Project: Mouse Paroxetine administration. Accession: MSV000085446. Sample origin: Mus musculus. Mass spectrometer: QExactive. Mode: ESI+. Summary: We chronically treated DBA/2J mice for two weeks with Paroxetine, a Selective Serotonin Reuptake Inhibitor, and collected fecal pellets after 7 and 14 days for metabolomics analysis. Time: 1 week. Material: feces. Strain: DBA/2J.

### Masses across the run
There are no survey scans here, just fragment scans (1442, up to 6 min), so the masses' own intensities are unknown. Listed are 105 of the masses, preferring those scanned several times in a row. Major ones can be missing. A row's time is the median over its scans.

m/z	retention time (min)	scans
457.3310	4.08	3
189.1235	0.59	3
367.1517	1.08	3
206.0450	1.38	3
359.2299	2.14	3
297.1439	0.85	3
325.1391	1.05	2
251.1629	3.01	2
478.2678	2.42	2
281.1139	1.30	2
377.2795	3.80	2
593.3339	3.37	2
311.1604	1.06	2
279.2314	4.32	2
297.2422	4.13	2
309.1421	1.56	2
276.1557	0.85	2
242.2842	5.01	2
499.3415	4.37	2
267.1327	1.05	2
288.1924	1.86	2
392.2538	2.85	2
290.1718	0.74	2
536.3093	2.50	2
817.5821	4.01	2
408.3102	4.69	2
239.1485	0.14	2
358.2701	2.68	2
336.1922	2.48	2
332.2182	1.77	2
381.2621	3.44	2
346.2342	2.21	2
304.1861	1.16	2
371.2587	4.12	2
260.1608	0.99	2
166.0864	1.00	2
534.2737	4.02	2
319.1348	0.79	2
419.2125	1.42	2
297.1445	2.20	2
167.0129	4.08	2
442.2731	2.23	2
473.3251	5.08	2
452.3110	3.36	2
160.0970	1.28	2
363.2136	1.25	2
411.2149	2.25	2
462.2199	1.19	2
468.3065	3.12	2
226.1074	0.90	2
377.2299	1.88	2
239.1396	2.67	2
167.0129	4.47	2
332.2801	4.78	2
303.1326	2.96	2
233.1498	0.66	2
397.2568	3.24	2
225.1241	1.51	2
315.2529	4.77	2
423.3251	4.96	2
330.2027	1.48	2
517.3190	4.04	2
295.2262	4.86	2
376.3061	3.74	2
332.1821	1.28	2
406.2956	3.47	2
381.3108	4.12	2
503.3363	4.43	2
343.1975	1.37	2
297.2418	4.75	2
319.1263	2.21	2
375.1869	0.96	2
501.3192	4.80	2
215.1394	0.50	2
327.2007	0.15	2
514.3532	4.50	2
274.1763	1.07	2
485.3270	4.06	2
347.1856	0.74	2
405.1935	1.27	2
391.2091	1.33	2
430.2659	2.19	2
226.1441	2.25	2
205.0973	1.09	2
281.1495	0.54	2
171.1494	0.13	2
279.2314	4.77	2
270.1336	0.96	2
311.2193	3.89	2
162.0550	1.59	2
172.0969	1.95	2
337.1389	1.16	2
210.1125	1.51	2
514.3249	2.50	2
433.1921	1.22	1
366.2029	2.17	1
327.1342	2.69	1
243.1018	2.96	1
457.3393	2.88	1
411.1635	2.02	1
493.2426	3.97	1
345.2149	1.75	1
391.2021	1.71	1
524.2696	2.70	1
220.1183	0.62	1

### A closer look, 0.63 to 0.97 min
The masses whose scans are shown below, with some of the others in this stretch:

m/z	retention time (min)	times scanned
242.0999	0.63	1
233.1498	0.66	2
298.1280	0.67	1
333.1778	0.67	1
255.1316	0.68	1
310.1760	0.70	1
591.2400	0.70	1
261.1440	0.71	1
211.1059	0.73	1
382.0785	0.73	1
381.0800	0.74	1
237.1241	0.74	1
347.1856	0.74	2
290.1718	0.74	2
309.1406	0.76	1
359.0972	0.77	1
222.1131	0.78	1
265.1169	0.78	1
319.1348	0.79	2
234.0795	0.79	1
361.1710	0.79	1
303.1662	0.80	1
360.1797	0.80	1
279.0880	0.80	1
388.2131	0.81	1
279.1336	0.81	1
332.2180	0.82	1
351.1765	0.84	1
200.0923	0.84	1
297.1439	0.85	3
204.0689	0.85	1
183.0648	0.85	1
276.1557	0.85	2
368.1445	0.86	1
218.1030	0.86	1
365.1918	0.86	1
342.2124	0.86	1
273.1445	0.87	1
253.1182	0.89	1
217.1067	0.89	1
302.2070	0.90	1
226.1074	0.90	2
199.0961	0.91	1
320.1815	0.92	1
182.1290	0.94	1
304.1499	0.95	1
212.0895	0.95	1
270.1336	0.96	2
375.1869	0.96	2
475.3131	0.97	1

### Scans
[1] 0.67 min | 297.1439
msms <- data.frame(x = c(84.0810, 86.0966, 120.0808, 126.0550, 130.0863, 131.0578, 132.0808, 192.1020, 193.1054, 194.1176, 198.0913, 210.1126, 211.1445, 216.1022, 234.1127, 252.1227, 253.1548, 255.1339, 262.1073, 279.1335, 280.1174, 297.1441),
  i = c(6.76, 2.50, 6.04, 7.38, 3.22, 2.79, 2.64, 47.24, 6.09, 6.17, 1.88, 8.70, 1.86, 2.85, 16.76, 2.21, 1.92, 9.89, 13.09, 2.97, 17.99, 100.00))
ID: C14H21N2O5+; most likely C14H20N2O5 as [M+H]+. No structure assigned. This scan alone may not settle the call.
Candidates, with the chance of each:
CC(=O)NC(CCCCn1ccc(=O)c(O)c1C)C(=O)O as [M+H]+ (in silico), p=0.05
CC(=O)NC(CCCC[n+]1cc(O)cc(CO)c1)C(=O)O as [M]+, p=0.04
CC(=O)NC(CCCCn1cc(O)c(=O)cc1C)C(=O)O as [M+H]+ (in silico), p=0.04
something else, p=0.87
Peak formulas, by exact mass:
297.1441: C14H21N2O5+ precursor
280.1174: C14H18NO5+ (NH3 lost)
279.1335: C14H19N2O4+ (H2O lost)
262.1073: C14H16NO4+ (H2O + NH3 lost)
255.1339: C12H19N2O4+ (C2H2O lost)
253.1548: C13H21N2O3+ (CO2 lost)
252.1227: C13H18NO4+ (CH3NO lost)
234.1127: C13H16NO3+ (CH5NO2 lost)
216.1022: C13H14NO2+
210.1126: C11H16NO3+ (C3H5NO2 lost)
194.1176: C11H16NO2+ (C3H5NO3 lost)
192.1020: C11H14NO2+ (C3H7NO3 lost)
132.0808: C9H10N+ (C5H11NO5 lost)
130.0863: C6H12NO2+ (C8H9NO3 lost)
126.0550: C6H8NO2+ (C8H13NO3 lost)
120.0808: C8H10N+ (C6H11NO5 lost)
86.0966: C5H12N+
84.0810: C5H10N+

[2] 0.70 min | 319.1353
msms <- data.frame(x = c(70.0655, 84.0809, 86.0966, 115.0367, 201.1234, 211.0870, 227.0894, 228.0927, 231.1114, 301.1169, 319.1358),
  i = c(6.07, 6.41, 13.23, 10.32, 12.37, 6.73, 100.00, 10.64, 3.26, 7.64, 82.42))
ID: Low-mass fragments fit 86.0966 C5H12N+, 84.0809 C5H10N+, 70.0655 C4H8N+.

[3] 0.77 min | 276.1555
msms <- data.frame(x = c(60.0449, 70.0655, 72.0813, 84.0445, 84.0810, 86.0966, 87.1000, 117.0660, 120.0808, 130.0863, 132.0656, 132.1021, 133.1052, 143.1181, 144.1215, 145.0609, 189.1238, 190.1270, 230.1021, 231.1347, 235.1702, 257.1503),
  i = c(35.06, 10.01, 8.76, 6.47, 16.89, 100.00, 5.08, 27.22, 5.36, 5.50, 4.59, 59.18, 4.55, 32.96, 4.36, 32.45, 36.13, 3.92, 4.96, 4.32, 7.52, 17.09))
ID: C11H22N3O5+; most likely C11H21N3O5 as [M+H]+. No structure assigned. Class: Carboxylic acids and derivatives.
Candidates for C11H21N3O5 [M+H]+, with the chance of each:
Ser-Gly-Leu, CC(C)CC(NC(=O)CNC(=O)C(N)CO)C(=O)O, p=0.45
Ser-Gly-Ile, CCC(C)C(NC(=O)CNC(=O)C(N)CO)C(=O)O, p=0.05
something else, p=0.50
Peak formulas, by exact mass:
231.1347: C10H19N2O4+ (CH3NO lost)
230.1021: C10H16NO5+ (CH6N2 lost)
189.1238: C8H17N2O3+ (C3H5NO2 lost)
145.0609: C5H9N2O3+ (C6H13NO2 lost)
143.1181: C7H15N2O+ (C4H7NO4 lost)
132.1021: C6H14NO2+ (C5H8N2O3 lost)
132.0656: C5H10NO3+ (C6H12N2O2 lost)
130.0863: C6H12NO2+ (C5H10N2O3 lost)
120.0808: C8H10N+
117.0660: C4H9N2O2+ (C7H13NO3 lost)
86.0966: C5H12N+ (C6H10N2O5 lost)
84.0810: C5H10N+ (C6H12N2O5 lost)
84.0445: C4H6NO+ (C7H16N2O4 lost)
72.0813: C4H10N+
70.0655: C4H8N+
60.0449: C2H6NO+

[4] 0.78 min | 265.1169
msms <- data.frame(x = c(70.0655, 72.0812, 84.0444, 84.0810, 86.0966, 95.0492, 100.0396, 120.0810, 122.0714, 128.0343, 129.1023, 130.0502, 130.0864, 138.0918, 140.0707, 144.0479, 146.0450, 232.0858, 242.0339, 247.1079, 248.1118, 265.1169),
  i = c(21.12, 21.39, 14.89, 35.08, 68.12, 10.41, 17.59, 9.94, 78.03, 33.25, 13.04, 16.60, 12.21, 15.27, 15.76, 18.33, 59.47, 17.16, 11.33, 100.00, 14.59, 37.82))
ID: Tentative composition C11H18N2NaO4+. This ion alone may not settle the call.
Peak formulas, by exact mass:
265.1169: C11H18N2NaO4+ precursor
146.0450: C5H8NO4+ (C6H10NNa lost)
140.0707: C7H10NO2+ (C4H8NNaO2 lost)
138.0918: C8H12NO+ (C3H6NNaO3 lost)
130.0864: C6H12NO2+ (C5H6NNaO2 lost)
130.0502: C5H8NO3+ (C6H10NNaO lost)
129.1023: C6H13N2O+ (C5H5NaO3 lost)
128.0343: C5H6NO3+ (C6H12NNaO lost)
120.0810: C8H10N+ (C3H8NNaO4 lost)
100.0396: C4H6NO2+ (C7H12NNaO2 lost)
95.0492: C6H7O+ (C5H11N2NaO3 lost)
86.0966: C5H12N+ (C6H6NNaO4 lost)
84.0810: C5H10N+ (C6H8NNaO4 lost)
84.0444: C4H6NO+ (C7H12NNaO3 lost)
72.0812: C4H10N+ (C7H8NNaO4 lost)
70.0655: C4H8N+ (C7H10NNaO4 lost)

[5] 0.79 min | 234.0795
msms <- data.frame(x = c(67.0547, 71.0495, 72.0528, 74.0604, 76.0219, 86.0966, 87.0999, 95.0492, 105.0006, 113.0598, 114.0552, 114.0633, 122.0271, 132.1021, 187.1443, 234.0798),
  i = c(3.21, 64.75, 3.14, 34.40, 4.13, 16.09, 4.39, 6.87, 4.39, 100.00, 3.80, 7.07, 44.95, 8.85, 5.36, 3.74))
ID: C9H16NO4S+; most likely C9H15NO4S as [M+H]+. No structure assigned.
Candidates for C9H15NO4S [M+H]+, with the chance of each:
CC=CC(CC(=O)O)SCC(N)C(=O)O (in silico), p=0.07
NC(CSCC=CCCC(=O)O)C(=O)O (in silico), p=0.05
something else, p=0.88
Peak formulas, by exact mass:
234.0798: C9H16NO4S+ precursor
132.1021: C6H14NO2+ (C3H2O2S lost)
122.0271: C3H8NO2S+ (C6H8O2 lost)
113.0598: C6H9O2+ (C3H7NO2S lost)
105.0006: C3H5O2S+ (C6H11NO2 lost)
95.0492: C6H7O+ (C3H9NO3S lost)
86.0966: C5H12N+ (C4H4O4S lost)
76.0219: C2H6NS+ (C7H10O4 lost)
74.0604: C3H8NO+ (C6H8O3S lost)
71.0495: C4H7O+ (C5H9NO3S lost)

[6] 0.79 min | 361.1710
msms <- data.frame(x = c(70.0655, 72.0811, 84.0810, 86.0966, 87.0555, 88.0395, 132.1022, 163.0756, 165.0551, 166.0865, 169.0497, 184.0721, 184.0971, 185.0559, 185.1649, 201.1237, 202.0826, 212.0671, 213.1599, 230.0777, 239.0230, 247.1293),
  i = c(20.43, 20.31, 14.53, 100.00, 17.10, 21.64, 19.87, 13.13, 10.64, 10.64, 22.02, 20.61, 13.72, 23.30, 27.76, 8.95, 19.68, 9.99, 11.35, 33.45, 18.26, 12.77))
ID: C14H25N4O7+; most likely C14H24N4O7 as [M+H]+. No structure assigned.
Peak formulas, by exact mass:
247.1293: C10H19N2O5+ (C4H6N2O2 lost)
230.0777: C8H12N3O5+ (C6H13NO2 lost)
213.1599: C11H21N2O2+ (C3H4N2O5 lost)
212.0671: C8H10N3O4+ (C6H15NO3 lost)
202.0826: C7H12N3O4+ (C7H13NO3 lost)
201.1237: C9H17N2O3+ (C5H8N2O4 lost)
185.1649: C10H21N2O+ (C4H4N2O6 lost)
185.0559: C7H9N2O4+ (C7H16N2O3 lost)
184.0971: C9H14NO3+ (C5H11N3O4 lost)
169.0497: C8H9O4+ (C6H16N4O3 lost)
166.0865: C9H12NO2+ (C5H13N3O5 lost)
165.0551: C9H9O3+ (C5H16N4O4 lost)
163.0756: C10H11O2+ (C4H14N4O5 lost)
132.1022: C6H14NO2+
88.0395: C3H6NO2+
87.0555: C3H7N2O+
86.0966: C5H12N+
84.0810: C5H10N+
72.0811: C4H10N+
70.0655: C4H8N+

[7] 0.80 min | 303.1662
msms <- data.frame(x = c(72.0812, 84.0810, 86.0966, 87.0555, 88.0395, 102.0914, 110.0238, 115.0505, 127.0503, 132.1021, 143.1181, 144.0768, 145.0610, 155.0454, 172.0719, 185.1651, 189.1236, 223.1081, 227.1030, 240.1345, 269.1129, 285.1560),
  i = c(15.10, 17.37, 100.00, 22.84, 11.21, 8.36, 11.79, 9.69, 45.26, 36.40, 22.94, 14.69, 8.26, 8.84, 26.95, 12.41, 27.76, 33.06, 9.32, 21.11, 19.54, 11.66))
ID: C12H23N4O5+; most likely C12H22N4O5 as [M+H]+. No structure assigned.
Candidates for C12H22N4O5 [M+H]+, with the chance of each:
Asn-Gly-Ile, CCC(C)C(NC(=O)CNC(=O)C(N)CC(N)=O)C(=O)O, p=0.11
Asn-Gly-Leu, CC(C)CC(NC(=O)CNC(=O)C(N)CC(N)=O)C(=O)O, p=0.06
something else, p=0.83
Peak formulas, by exact mass:
285.1560: C12H21N4O4+ (H2O lost)
240.1345: C11H18N3O3+ (CH5NO2 lost)
227.1030: C10H15N2O4+ (C2H8N2O lost)
223.1081: C11H15N2O3+
189.1236: C8H17N2O3+ (C4H6N2O2 lost)
185.1651: C10H21N2O+ (C2H2N2O4 lost)
172.0719: C6H10N3O3+ (C6H13NO2 lost)
155.0454: C6H7N2O3+ (C6H16N2O2 lost)
145.0610: C5H9N2O3+ (C7H14N2O2 lost)
144.0768: C5H10N3O2+ (C7H13NO3 lost)
143.1181: C7H15N2O+ (C5H8N2O4 lost)
132.1021: C6H14NO2+ (C6H9N3O3 lost)
127.0503: C5H7N2O2+ (C7H16N2O3 lost)
115.0505: C4H7N2O2+ (C8H16N2O3 lost)
110.0238: C5H4NO2+ (C7H19N3O3 lost)
102.0914: C5H12NO+
88.0395: C3H6NO2+
87.0555: C3H7N2O+
86.0966: C5H12N+
84.0810: C5H10N+
72.0812: C4H10N+

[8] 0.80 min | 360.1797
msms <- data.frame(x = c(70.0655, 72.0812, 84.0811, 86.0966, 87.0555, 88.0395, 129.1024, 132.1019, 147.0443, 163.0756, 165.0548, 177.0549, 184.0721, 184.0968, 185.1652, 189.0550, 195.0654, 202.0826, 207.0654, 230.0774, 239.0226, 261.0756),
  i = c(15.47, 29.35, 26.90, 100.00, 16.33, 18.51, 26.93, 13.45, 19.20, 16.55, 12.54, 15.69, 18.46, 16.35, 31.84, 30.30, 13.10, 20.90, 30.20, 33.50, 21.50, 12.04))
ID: Low-mass fragments fit 88.0395 C3H6NO2+, 87.0555 C3H7N2O+, 86.0966 C5H12N+, 84.0811 C5H10N+, 72.0812 C4H10N+, 70.0655 C4H8N+. Commonly read as 84.0811 (lysine or pipecolate immonium), 70.0655 (proline immonium), though other structures fit.

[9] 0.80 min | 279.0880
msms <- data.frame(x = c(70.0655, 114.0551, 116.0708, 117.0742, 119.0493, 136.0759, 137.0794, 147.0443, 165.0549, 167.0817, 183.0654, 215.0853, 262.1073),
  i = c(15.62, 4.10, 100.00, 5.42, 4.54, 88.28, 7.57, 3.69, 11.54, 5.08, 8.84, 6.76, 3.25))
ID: Low-mass fragments fit 70.0655 C4H8N+. Commonly read as 70.0655 (proline immonium), though other structures fit.

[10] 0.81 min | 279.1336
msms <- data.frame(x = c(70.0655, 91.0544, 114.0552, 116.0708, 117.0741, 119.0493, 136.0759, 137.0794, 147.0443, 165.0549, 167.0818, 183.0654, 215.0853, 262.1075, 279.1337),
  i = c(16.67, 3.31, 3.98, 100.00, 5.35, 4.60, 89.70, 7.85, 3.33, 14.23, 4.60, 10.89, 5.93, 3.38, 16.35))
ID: Elutes with scan 1, and together they fit one molecule, C14H20N2O5, as [M+H]+ there and [M+H-H2O]+ here. Without that clue: [M+H]+ of tyrosyl-proline (C14H18N2O4); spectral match. NC(Cc1ccc(O)cc1)C(=O)N1CCCC1C(=O)O.
Peak formulas, by exact mass:
279.1337: C14H19N2O4+ precursor
262.1075: C14H16NO4+ (NH3 lost)
147.0443: C9H7O2+ (C5H12N2O2 lost)
136.0759: C8H10NO+ tyrosine immonium
119.0493: C8H7O+ (C6H12N2O3 lost)
116.0708: C5H10NO2+ from *N1CCCC1C(=O)O
114.0552: C5H8NO2+ from *N1CCCC1C(=O)O
91.0544: C7H7+ benzyl/tropylium
70.0655: C4H8N+ pyrrolinium (proline/pyrrolidine immonium)

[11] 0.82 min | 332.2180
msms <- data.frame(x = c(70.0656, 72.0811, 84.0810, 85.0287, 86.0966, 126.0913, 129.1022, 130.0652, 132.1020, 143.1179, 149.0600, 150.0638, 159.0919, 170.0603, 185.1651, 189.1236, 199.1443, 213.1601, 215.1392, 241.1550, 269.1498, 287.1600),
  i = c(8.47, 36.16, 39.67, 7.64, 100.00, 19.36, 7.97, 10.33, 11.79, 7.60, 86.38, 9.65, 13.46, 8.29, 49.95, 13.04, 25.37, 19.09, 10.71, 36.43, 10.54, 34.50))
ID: C15H30N3O5+; most likely C15H29N3O5 as [M+H]+. No structure assigned.
Peak formulas, by exact mass:
287.1600: C13H23N2O5+ (C2H7N lost)
269.1498: C13H21N2O4+
241.1550: C12H21N2O3+ (C3H9NO2 lost)
215.1392: C10H19N2O3+ (C5H11NO2 lost)
213.1601: C11H21N2O2+ (C4H9NO3 lost)
199.1443: C10H19N2O2+ (C5H11NO3 lost)
189.1236: C8H17N2O3+ (C7H13NO2 lost)
185.1651: C10H21N2O+ (C5H9NO4 lost)
170.0603: C11H8NO+
159.0919: C10H11N2+
149.0600: C9H9O2+
143.1179: C7H15N2O+ (C8H15NO4 lost)
132.1020: C6H14NO2+
130.0652: C9H8N+
129.1022: C6H13N2O+
126.0913: C7H12NO+
86.0966: C5H12N+
85.0287: C4H5O2+
84.0810: C5H10N+
72.0811: C4H10N+
70.0656: C4H8N+

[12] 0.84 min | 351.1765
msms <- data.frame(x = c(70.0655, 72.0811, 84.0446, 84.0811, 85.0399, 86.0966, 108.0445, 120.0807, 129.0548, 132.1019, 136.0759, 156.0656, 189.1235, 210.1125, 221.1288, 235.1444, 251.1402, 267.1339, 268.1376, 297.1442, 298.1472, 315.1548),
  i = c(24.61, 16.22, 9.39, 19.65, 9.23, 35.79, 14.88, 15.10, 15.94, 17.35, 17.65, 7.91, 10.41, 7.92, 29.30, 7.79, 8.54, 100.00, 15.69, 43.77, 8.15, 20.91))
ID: C14H27N2O8+; most likely C14H26N2O8 as [M+H]+. No structure assigned.
Candidates for C14H26N2O8 [M+H]+, with the chance of each:
CC(C)CC(NC(=O)CNCC(=O)C(O)C(O)C(O)CO)C(=O)O (in silico), p=0.10
CCC(C)C(NC(=O)CNCC(=O)C(O)C(O)C(O)CO)C(=O)O (in silico), p=0.03
something else, p=0.87
Peak formulas, by exact mass:
315.1548: C14H23N2O6+ (2 H2O lost)
297.1442: C14H21N2O5+ (3 H2O lost)
267.1339: C13H19N2O4+
251.1402: C13H19N2O3+
235.1444: C13H19N2O2+
221.1288: C12H17N2O2+
210.1125: C11H16NO3+
189.1235: C8H17N2O3+ (C6H10O5 lost)
156.0656: C7H10NO3+ (C7H17NO5 lost)
136.0759: C8H10NO+
132.1019: C6H14NO2+
129.0548: C6H9O3+
120.0807: C8H10N+
108.0445: C6H6NO+
86.0966: C5H12N+
85.0399: C3H5N2O+
84.0811: C5H10N+
84.0446: C4H6NO+
72.0811: C4H10N+
70.0655: C4H8N+

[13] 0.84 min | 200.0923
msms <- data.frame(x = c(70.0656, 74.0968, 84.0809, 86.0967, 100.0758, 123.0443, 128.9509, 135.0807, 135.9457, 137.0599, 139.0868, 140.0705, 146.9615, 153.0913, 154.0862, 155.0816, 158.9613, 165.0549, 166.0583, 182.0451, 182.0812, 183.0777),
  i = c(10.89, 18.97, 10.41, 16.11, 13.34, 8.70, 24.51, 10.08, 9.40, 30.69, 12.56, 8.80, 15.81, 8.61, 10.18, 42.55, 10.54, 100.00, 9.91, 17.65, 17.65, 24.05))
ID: Composition C9H14NO4+; not identified further.
Candidates for C9H10O4 [M+NH4]+, with the chance of each:
3,5-Dihydroxyphenylpropionoic acid, O=C(O)CCc1cc(O)cc(O)c1, p=0.27
O=C(O)CCc1ccc(O)cc1O, p=0.03
something else, p=0.70
Peak formulas, by exact mass:
182.0812: C9H12NO3+ (H2O lost)
165.0549: C9H9O3+ (H2O + NH3 lost)
154.0862: C8H12NO2+ (CH2O2 lost)
137.0599: C8H9O2+ (CH5NO2 lost)
123.0443: C7H7O2+ (C2H7NO2 lost)

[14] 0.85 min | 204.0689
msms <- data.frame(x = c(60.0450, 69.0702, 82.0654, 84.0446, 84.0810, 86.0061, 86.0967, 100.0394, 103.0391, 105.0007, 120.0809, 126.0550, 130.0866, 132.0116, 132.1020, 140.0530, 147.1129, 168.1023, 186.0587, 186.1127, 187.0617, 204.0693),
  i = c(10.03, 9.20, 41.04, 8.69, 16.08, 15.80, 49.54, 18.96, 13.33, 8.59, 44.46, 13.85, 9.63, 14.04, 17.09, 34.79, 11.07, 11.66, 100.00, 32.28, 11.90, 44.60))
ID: C8H14NO3S+; most likely C8H13NO3S as [M+H]+. No structure assigned.
Peak formulas, by exact mass:
204.0693: C8H14NO3S+ precursor
186.0587: C8H12NO2S+ (H2O lost)
140.0530: C7H10NS+ (CH2O2 + H2O lost)
132.1020: C6H14NO2+ (C2OS lost)
132.0116: C4H6NO2S+ (C4H8O lost)
130.0866: C6H12NO2+ (C2H2OS lost)
126.0550: C6H8NO2+ (C2H6OS lost)
120.0809: C8H10N+
105.0007: C3H5O2S+ (C5H9NO lost)
103.0391: C4H7O3+ (C4H7NS lost)
100.0394: C4H6NO2+ (C4H8OS lost)
86.0967: C5H12N+ (C3H2O3S lost)
86.0061: C3H4NS+ (C5H10O3 lost)
84.0810: C5H10N+ (C3H4O3S lost)
84.0446: C4H6NO+ (C4H8O2S lost)
82.0654: C5H8N+ (C3H6O3S lost)
69.0702: C5H9+ (C3H5NO3S lost)
60.0450: C2H6NO+ (C6H8O2S lost)

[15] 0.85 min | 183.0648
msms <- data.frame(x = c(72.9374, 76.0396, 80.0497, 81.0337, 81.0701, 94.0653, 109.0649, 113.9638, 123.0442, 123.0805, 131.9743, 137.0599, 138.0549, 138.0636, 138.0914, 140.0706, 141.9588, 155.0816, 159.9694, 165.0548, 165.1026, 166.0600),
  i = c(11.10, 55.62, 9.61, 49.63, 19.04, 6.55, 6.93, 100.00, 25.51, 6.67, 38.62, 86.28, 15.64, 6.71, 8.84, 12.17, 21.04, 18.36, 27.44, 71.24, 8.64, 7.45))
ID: C9H11O4+; most likely C9H10O4 as [M+H]+. No structure assigned. Some main peaks are unassigned, so the spectrum may be mixed.

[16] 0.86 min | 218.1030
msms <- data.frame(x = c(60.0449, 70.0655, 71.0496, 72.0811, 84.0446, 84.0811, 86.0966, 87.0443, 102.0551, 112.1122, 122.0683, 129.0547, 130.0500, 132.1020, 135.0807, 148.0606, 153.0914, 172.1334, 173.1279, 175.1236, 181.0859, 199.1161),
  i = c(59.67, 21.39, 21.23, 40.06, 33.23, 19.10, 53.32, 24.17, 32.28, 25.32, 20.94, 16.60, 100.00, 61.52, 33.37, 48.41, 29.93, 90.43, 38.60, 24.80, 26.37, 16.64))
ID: Tentatively 2-(butanoylamino)pentanedioic acid, CCCC(=O)NC(CCC(=O)O)C(=O)O or a related isomer (C9H15NO5, [M+H]+).
Candidates for C9H15NO5 [M+H]+, with the chance of each:
2-(butanoylamino)pentanedioic acid, CCCC(=O)NC(CCC(=O)O)C(=O)O, p=0.32
something else, p=0.68
Peak formulas, by exact mass:
148.0606: C5H10NO4+ (C4H6O lost)
132.1020: C6H14NO2+ (C3H2O3 lost)
130.0500: C5H8NO3+ (C4H8O2 lost)
129.0547: C6H9O3+ (C3H7NO2 lost)
112.1122: C7H14N+ (C2H2O5 lost)
102.0551: C4H8NO2+ (C5H8O3 lost)
87.0443: C4H7O2+ (C5H9NO3 lost)
86.0966: C5H12N+ (C4H4O5 lost)
84.0811: C5H10N+ (C4H6O5 lost)
84.0446: C4H6NO+ (C5H10O4 lost)
72.0811: C4H10N+ (C5H6O5 lost)
71.0496: C4H7O+ (C5H9NO4 lost)
70.0655: C4H8N+ (C5H8O5 lost)
60.0449: C2H6NO+ (C7H10O4 lost)

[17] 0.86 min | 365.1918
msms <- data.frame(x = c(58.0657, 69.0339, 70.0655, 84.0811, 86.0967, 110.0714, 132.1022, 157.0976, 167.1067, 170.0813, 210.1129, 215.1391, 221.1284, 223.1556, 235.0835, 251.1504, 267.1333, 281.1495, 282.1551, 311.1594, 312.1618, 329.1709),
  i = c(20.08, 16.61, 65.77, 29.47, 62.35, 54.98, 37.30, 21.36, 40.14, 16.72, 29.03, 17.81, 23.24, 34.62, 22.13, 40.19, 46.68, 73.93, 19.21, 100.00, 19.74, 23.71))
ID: C15H29N2O8+; most likely C15H28N2O8 as [M+H]+. No structure assigned.
Peak formulas, by exact mass:
329.1709: C15H25N2O6+ (2 H2O lost)
311.1594: C15H23N2O5+ (3 H2O lost)
281.1495: C14H21N2O4+
267.1333: C13H19N2O4+
251.1504: C11H23O6+ (C4H6N2O2 lost)
235.0835: C12H13NO4+•
223.1556: C13H21NO2+•
221.1284: C12H17N2O2+
215.1391: C10H19N2O3+ (C5H10O5 lost)
170.0813: C8H12NO3+ (C7H17NO5 lost)
167.1067: C10H15O2+ (C5H14N2O6 lost)
157.0976: C7H13N2O2+
132.1022: C6H14NO2+
86.0967: C5H12N+
84.0811: C5H10N+
70.0655: C4H8N+
69.0339: C4H5O+
58.0657: C3H8N+

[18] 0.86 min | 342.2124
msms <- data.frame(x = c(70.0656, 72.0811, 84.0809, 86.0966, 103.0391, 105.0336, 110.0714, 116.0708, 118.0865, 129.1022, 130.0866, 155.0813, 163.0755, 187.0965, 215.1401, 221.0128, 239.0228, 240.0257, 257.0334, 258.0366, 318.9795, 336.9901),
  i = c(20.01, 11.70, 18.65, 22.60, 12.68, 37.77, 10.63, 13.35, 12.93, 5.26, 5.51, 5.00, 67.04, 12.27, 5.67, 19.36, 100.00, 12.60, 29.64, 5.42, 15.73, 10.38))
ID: Low-mass fragments fit 130.0866 C6H12NO2+, 118.0865 C5H12NO2+, 116.0708 C5H10NO2+, 103.0391 C4H7O3+, 86.0966 C5H12N+, 84.0809 C5H10N+, 72.0811 C4H10N+, 70.0656 C4H8N+. Commonly read as 86.0966 (leucine or isoleucine immonium), 84.0809 (lysine or pipecolate immonium), 70.0656 (proline immonium), though other structures fit.

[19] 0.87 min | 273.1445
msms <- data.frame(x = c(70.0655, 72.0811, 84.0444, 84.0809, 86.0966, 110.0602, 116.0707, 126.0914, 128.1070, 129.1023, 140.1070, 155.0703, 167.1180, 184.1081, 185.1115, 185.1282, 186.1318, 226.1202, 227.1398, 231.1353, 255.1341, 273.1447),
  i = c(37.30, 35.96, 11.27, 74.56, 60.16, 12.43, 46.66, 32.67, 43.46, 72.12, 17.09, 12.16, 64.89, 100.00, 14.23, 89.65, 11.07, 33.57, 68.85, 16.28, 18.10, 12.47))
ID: Tentative composition C12H21N2O5+. This ion alone may not settle the call.
Peak formulas, by exact mass:
273.1447: C12H21N2O5+ precursor
255.1341: C12H19N2O4+ (H2O lost)
231.1353: C10H19N2O4+ (C2H2O lost)
227.1398: C11H19N2O3+ (CH2O2 lost)
185.1282: C9H17N2O2+ (C3H4O3 lost)
167.1180: C9H15N2O+ (C3H6O4 lost)
155.0703: C8H11O3+ (C4H10N2O2 lost)
140.1070: C8H14NO+ (C4H7NO4 lost)
129.1023: C6H13N2O+ (C6H8O4 lost)
128.1070: C7H14NO+ (C5H7NO4 lost)
126.0914: C7H12NO+ (C5H9NO4 lost)
116.0707: C5H10NO2+ (C7H11NO3 lost)
110.0602: C6H8NO+ (C6H13NO4 lost)
86.0966: C5H12N+ (C7H9NO5 lost)
84.0809: C5H10N+ (C7H11NO5 lost)
84.0444: C4H6NO+ (C8H15NO4 lost)
72.0811: C4H10N+
70.0655: C4H8N+

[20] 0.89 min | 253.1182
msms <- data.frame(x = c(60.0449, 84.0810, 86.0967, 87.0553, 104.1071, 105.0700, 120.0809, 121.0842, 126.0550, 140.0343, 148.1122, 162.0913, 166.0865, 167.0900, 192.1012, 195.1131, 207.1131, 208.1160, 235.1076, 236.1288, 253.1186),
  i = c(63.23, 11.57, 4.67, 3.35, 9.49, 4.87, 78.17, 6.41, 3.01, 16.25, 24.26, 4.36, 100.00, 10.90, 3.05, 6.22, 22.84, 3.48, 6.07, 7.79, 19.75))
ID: Level 3: C12H16N2O4 | [M+H]+ | Ser-phe or isomer | NC(CO)C(=O)NC(Cc1ccccc1)C(=O)O.
Peak formulas, by exact mass:
253.1186: C12H17N2O4+ precursor
235.1076: C12H15N2O3+ (H2O lost)
207.1131: C11H15N2O2+ (CH2O2 lost)
195.1131: C10H15N2O2+ (C2H2O2 lost)
166.0865: C9H12NO2+ (C3H5NO2 lost)
162.0913: C10H12NO+ (C2H5NO3 lost)
120.0809: C8H10N+ (C4H7NO4 lost)
105.0700: C8H9+ (C4H8N2O4 lost)
87.0553: C3H7N2O+ (C9H10O3 lost)
86.0967: C5H12N+ (C7H5NO4 lost)
84.0810: C5H10N+ (C7H7NO4 lost)
60.0449: C2H6NO+ (C10H11NO3 lost)

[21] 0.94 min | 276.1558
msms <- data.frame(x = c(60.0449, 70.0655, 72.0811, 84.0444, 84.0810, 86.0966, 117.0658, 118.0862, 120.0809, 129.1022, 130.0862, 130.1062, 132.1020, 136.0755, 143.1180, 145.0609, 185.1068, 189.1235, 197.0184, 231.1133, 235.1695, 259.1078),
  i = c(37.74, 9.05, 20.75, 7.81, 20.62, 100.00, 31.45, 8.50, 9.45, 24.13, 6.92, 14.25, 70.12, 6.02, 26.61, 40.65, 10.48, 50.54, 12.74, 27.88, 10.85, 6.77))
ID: C11H22N3O5+; most likely C11H21N3O5 as [M+H]+. No structure assigned. Class: Carboxylic acids and derivatives.
Candidates for C11H21N3O5 [M+H]+, with the chance of each:
Ser-Gly-Leu, CC(C)CC(NC(=O)CNC(=O)C(N)CO)C(=O)O, p=0.45
Ser-Gly-Ile, CCC(C)C(NC(=O)CNC(=O)C(N)CO)C(=O)O, p=0.05
something else, p=0.50
Peak formulas, by exact mass:
189.1235: C8H17N2O3+ (C3H5NO2 lost)
145.0609: C5H9N2O3+ (C6H13NO2 lost)
143.1180: C7H15N2O+ (C4H7NO4 lost)
136.0755: C8H10NO+
132.1020: C6H14NO2+ (C5H8N2O3 lost)
130.0862: C6H12NO2+ (C5H10N2O3 lost)
129.1022: C6H13N2O+ (C5H9NO4 lost)
120.0809: C8H10N+
118.0862: C5H12NO2+ (C6H10N2O3 lost)
117.0658: C4H9N2O2+ (C7H13NO3 lost)
86.0966: C5H12N+ (C6H10N2O5 lost)
84.0810: C5H10N+ (C6H12N2O5 lost)
84.0444: C4H6NO+ (C7H16N2O4 lost)
72.0811: C4H10N+
70.0655: C4H8N+
60.0449: C2H6NO+

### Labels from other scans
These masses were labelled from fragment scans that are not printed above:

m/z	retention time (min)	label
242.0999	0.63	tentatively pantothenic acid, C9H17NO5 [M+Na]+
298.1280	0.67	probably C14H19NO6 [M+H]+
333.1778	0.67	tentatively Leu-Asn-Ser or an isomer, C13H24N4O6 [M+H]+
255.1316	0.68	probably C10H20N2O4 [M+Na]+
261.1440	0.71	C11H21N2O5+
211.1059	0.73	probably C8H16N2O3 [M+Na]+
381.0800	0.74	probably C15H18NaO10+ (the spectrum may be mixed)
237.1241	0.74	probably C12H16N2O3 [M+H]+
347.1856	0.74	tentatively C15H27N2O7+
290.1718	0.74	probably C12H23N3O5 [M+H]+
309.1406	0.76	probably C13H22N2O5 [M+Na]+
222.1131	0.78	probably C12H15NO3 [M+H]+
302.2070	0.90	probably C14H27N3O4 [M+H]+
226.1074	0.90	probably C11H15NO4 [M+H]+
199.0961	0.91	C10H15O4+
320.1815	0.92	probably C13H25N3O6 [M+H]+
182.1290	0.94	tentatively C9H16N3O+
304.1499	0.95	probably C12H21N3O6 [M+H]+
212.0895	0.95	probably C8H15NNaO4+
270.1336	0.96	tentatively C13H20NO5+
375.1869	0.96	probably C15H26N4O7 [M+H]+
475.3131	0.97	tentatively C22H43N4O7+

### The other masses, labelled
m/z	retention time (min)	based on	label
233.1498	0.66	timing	probably [M+H]+ of the molecule that gives 255.1316 (C10H20N2O4)
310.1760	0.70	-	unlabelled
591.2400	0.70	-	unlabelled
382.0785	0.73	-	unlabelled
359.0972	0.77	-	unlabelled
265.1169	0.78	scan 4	tentatively C11H18N2NaO4+
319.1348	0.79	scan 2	unlabelled
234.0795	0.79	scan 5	probably C9H15NO4S [M+H]+
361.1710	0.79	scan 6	probably C14H24N4O7 [M+H]+
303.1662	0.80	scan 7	probably C12H22N4O5 [M+H]+
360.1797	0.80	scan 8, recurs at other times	unlabelled (perhaps background, or a peak's tail)
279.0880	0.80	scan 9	unlabelled
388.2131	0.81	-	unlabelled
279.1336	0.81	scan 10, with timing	putatively tyrosyl-proline, C14H18N2O4 [M+H]+, though it may just be [M+H-H2O]+ of the molecule that gives 297.1439 (C14H20N2O5)
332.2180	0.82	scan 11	probably C15H29N3O5 [M+H]+
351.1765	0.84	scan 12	probably C14H26N2O8 [M+H]+
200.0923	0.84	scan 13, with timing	probably [M+NH4]+ of the molecule that gives 183.0648 (C9H10O4)
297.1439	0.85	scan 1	probably C14H20N2O5 [M+H]+
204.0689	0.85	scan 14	probably C8H13NO3S [M+H]+
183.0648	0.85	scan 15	probably C9H10O4 [M+H]+ (the spectrum may be mixed)
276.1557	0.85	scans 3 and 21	probably C11H21N3O5 [M+H]+
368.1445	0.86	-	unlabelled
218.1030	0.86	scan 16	tentatively 2-(butanoylamino)pentanedioic acid or an isomer, C9H15NO5 [M+H]+
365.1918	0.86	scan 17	probably C15H28N2O8 [M+H]+
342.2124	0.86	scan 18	unlabelled
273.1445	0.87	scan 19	tentatively C12H21N2O5+
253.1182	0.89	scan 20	tentatively Ser-phe or an isomer, C12H16N2O4 [M+H]+
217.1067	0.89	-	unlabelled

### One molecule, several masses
- At 0.68 min, 2 masses probably come from one molecule, C10H20N2O4: 255.1316 [M+Na]+ and 233.1498 [M+H]+.
- At 0.85 min, 2 masses probably come from one molecule, C9H10O4: 183.0648 [M+H]+ and 200.0923 [M+NH4]+.